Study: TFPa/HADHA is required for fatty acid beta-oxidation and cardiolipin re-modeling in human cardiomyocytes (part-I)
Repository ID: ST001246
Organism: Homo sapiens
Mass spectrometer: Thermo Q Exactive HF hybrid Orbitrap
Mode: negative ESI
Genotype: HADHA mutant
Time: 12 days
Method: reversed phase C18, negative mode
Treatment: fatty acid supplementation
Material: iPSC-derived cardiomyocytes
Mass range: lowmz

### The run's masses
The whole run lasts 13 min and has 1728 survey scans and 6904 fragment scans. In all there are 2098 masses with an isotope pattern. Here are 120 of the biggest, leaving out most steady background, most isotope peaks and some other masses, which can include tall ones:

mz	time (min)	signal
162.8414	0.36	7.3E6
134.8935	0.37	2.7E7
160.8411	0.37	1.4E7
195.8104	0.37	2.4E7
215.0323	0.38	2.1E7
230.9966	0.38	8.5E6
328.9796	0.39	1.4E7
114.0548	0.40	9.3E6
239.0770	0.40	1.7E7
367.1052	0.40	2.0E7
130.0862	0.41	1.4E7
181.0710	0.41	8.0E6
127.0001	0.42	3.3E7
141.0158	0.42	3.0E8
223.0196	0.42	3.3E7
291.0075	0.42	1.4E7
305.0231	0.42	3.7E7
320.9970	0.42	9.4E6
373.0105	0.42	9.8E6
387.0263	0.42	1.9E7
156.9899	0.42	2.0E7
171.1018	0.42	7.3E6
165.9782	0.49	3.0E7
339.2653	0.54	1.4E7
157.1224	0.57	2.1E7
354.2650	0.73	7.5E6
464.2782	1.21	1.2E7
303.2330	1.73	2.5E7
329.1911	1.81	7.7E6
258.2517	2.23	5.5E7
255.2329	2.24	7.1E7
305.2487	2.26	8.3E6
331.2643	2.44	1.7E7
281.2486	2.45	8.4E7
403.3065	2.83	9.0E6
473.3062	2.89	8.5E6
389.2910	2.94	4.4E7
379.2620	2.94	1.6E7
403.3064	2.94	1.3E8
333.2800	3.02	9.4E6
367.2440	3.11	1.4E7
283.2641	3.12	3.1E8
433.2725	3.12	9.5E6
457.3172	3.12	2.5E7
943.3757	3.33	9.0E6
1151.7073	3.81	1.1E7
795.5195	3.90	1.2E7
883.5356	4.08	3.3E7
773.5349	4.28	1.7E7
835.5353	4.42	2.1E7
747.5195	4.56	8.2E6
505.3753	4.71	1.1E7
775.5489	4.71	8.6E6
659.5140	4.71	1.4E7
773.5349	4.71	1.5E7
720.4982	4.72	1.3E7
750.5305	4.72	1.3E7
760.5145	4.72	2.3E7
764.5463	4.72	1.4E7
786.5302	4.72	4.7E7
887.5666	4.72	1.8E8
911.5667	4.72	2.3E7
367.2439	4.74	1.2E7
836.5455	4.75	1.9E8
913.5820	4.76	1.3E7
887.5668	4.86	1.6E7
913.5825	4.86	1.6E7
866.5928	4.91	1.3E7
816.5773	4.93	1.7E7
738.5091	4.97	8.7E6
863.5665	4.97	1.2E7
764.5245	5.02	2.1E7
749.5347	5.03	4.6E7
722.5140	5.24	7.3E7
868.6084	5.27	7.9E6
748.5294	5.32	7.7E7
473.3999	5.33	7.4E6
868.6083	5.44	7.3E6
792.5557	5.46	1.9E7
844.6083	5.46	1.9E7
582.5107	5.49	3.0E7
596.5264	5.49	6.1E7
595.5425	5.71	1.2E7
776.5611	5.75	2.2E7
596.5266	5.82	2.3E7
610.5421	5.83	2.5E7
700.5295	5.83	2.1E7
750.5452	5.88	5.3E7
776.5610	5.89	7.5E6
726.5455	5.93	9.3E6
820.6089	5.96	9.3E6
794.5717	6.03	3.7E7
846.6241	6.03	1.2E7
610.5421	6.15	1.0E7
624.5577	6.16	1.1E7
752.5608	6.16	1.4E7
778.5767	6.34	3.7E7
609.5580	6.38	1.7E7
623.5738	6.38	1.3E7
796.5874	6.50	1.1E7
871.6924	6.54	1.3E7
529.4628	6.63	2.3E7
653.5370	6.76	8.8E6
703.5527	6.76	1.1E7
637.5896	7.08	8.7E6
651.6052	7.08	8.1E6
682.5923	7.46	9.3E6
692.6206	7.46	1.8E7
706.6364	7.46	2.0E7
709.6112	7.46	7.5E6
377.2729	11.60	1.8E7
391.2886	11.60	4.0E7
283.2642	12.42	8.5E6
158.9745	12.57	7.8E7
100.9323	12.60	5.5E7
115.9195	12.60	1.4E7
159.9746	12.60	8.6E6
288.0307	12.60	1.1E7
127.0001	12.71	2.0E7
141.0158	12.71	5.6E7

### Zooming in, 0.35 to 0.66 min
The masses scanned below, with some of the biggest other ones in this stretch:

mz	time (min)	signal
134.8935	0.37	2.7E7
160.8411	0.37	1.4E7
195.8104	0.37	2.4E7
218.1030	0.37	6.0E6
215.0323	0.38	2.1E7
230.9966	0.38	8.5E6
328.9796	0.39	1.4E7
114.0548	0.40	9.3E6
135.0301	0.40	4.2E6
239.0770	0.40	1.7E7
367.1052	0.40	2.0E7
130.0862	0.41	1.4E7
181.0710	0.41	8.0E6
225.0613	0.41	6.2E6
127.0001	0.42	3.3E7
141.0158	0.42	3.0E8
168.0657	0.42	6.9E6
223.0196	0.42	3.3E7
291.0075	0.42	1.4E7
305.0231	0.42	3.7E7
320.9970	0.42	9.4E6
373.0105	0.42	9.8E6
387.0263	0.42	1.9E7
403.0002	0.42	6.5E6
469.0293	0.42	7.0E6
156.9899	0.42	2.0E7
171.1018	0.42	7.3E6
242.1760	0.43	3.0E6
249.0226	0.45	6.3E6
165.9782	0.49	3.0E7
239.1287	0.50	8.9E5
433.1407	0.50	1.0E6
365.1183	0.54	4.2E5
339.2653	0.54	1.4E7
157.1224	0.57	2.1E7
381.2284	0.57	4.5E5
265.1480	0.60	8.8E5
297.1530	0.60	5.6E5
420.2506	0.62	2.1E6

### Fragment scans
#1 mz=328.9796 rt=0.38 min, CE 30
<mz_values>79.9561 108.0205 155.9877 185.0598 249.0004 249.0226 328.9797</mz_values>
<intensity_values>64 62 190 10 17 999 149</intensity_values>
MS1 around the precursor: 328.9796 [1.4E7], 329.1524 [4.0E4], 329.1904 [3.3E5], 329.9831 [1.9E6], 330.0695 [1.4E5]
Likely formula C12H10O7S2 ([M-H]-, ion C12H9O7S2-).
Peak assignments:
155.9877 C6H4O3S-•
249.0226 C12H9O4S-
328.9797 precursor
Candidates for C12H10O7S2 [M-H]-, with the chance of each:
[4-(4-hydroxyphenyl)sulfonylphenyl] hydrogen sulfate, O=S(=O)(O)Oc1ccc(S(=O)(=O)c2ccc(O)cc2)cc1 (in silico): 0.10
4-(4-sulfophenoxy)benzenesulfonic acid, O=S(=O)(O)c1ccc(Oc2ccc(S(=O)(=O)O)cc2)cc1: 0.04
not listed: 0.86

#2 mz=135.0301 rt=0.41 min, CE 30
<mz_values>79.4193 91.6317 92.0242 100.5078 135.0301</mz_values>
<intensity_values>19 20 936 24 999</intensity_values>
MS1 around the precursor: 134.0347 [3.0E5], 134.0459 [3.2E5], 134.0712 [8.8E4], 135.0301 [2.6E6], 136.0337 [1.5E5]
Tentative composition C4H7O5-. A better scan would help confirm this.

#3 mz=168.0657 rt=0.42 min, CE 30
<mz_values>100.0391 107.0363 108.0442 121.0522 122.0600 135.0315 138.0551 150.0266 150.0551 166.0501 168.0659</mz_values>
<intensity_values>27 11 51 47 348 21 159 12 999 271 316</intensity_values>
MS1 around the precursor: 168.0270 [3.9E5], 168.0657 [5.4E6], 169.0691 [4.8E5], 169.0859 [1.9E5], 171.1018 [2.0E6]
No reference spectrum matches. No confident formula. Mass differences fit H2O to 150.0551, CH2O to 138.0551, CH2O2 to 122.0600.

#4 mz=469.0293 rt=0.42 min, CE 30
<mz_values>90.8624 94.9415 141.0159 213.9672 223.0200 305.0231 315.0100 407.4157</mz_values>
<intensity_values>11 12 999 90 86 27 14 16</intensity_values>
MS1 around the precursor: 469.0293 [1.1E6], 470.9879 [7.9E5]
Likely salt cluster ion: C12H18O12Na5-.

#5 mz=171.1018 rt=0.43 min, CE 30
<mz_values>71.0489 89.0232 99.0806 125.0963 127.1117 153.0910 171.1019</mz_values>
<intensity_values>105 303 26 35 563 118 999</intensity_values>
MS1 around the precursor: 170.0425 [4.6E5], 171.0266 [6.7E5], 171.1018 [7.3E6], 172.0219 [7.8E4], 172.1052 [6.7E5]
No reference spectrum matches. No confident formula. Mass differences fit H2O to 153.0910, CO2 to 127.1117.

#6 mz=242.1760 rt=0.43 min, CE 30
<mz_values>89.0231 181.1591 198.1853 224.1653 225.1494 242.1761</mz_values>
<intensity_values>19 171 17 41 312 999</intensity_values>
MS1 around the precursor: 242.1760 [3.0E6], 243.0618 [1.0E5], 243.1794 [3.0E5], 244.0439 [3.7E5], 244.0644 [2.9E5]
Likely formula C13H25NO3 ([M-H]-, ion C13H24NO3-).
Peak assignments:
181.1591 C12H21O-
198.1853 C12H24NO-
224.1653 C13H22NO2-
225.1494 C13H21O3-
242.1761 precursor
Candidates for C13H25NO3 [M-H]-, with the chance of each:
13-amino-13-oxotridecanoic acid, NC(=O)CCCCCCCCCCCC(=O)O (in silico): 0.17
not listed: 0.83

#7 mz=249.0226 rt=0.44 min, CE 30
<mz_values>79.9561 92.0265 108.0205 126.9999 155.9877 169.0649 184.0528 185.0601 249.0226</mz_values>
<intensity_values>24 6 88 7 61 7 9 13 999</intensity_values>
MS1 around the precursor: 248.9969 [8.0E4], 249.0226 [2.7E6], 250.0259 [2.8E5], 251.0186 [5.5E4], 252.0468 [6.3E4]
Tentative composition C6H8F3O7-. Another ion of the same compound would help confirm this.

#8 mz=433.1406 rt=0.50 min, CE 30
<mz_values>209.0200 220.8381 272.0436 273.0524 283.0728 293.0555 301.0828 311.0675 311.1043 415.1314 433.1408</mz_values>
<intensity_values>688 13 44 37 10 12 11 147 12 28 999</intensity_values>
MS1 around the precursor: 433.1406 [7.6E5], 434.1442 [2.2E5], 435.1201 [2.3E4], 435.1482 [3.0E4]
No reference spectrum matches. Candidate ion formulas, none certain: C24H21N2O6- 0.72; C16H25N4O8S- 0.16. If right, neutral C24H22N2O6, [M-H]-. Assuming C24H21N2O6-: fragment formulas: 311.0675 C16H11N2O5-, 273.0524 C13H9N2O5-, 209.0200 C8H5N2O5-.

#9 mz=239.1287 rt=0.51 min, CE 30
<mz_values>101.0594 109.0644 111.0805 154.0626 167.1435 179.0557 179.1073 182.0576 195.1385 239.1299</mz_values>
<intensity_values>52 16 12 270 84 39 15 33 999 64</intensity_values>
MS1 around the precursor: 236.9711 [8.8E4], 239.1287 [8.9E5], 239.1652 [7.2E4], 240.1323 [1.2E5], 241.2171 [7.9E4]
Likely formula C13H20O4 ([M-H]-, ion C13H19O4-).
Peak assignments:
154.0626 C8H10O3-•
167.1435 C11H19O-
195.1385 C12H19O2-
239.1299 precursor
Candidates for C13H20O4 [M-H]-, with the chance of each:
CC(C)CC(=O)C1=C(O)C(CC(C)C)OC1=O: 0.07
CC(C)(C)C(=O)C1(O)OC(=O)C=C1C(C)(C)C (in silico): 0.07
not listed: 0.86

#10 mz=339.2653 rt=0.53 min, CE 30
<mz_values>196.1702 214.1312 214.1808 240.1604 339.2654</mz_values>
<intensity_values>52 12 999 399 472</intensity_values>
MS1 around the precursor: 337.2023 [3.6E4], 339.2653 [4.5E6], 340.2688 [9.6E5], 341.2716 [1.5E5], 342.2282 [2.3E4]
[M-H]- of C19H36N2O3; probably CUDA (internal standard), O=C(O)CCCCCCCCCCCNC(=O)NC1CCCCC1 or a near isomer.
Peak assignments:
196.1702 C12H22NO-
214.1808 C12H24NO2-
240.1604 C13H22NO3-
339.2654 precursor

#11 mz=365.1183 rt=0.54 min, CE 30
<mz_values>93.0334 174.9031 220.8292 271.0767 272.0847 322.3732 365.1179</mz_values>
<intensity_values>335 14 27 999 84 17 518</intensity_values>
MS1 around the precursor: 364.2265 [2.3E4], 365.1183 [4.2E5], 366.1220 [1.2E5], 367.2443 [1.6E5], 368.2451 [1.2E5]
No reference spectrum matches. Candidate ion formulas, none certain: C20H18ClN4O- 0.22.

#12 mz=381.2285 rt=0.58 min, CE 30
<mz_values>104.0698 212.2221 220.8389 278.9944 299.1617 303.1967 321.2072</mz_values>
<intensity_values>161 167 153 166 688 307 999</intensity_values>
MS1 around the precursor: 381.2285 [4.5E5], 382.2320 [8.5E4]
Tentative composition C21H33O6-.

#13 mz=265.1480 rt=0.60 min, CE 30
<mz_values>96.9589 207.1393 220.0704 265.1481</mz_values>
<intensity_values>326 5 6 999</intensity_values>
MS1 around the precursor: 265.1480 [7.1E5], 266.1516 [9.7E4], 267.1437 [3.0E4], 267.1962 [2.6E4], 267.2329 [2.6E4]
Tentative composition C12H25O4S-.

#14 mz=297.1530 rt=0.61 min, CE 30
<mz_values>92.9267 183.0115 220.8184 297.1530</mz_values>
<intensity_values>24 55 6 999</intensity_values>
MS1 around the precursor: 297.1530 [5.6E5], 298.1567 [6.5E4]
Likely formula C16H26O3S ([M-H]-, ion C16H25O3S-). A better scan would help confirm this.
Peak assignments:
183.0115 C8H7O3S-
297.1530 precursor
Candidates for C16H26O3S [M-H]-, with the chance of each:
4-decan-2-ylbenzenesulfonic acid, CCCCCCCCC(C)c1ccc(S(=O)(=O)O)cc1: 0.16
4-decan-3-ylbenzenesulfonic acid, CCCCCCCC(CC)c1ccc(S(=O)(=O)O)cc1: 0.06
C10-LAS, CCCCCCC(CCC)c1ccc(S(=O)(=O)O)cc1: 0.04
4-decan-5-ylbenzenesulfonic acid, CCCCCC(CCCC)c1ccc(S(=O)(=O)O)cc1: 0.03
not listed: 0.71

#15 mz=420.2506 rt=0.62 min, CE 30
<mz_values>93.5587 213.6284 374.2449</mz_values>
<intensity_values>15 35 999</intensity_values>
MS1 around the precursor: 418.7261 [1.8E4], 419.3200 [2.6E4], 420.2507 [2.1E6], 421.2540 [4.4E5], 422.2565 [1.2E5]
Tentative composition C22H34N3O5-. A better scan would help confirm this.
Peak assignments:
374.2449 C21H32N3O3-

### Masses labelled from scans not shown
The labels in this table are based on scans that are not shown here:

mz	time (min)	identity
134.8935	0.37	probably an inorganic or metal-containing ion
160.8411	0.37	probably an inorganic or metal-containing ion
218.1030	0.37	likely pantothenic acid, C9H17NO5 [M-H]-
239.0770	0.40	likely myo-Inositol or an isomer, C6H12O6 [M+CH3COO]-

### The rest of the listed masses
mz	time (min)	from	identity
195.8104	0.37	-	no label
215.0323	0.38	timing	probably [M+Cl]- of the molecule that gives 239.0770 (likely myo-Inositol or an isomer)
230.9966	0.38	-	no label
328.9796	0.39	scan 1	probably C12H10O7S2 [M-H]-
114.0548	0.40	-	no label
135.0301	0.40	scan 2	tentatively C4H7O5-
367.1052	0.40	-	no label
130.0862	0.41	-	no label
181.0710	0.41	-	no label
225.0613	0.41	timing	probably [M+HCOO]- of the molecule that gives 239.0770 (likely myo-Inositol or an isomer)
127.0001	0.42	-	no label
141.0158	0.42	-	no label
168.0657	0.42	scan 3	no label
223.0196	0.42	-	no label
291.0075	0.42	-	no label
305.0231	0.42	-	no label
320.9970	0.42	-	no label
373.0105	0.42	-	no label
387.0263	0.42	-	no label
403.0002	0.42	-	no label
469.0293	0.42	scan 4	probably a salt cluster ion
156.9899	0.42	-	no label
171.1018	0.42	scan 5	no label
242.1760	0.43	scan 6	probably C13H25NO3 [M-H]-
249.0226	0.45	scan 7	tentatively C6H8F3O7-
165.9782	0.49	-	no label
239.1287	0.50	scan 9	probably C13H20O4 [M-H]-
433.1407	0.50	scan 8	no label
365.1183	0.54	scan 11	no label
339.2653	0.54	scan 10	likely CUDA (internal standard) or an isomer, C19H36N2O3 [M-H]-, often an added standard
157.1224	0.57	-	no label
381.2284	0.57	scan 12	tentatively C21H33O6-
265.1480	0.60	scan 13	tentatively C12H25O4S-
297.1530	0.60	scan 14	probably C16H26O3S [M-H]-
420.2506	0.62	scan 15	tentatively C22H34N3O5-

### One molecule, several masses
- At 0.40 min, 3 masses probably come from one molecule, likely myo-Inositol or an isomer (C6H12O6): 239.0770 [M+CH3COO]-, 225.0613 [M+HCOO]- and 215.0323 [M+Cl]-.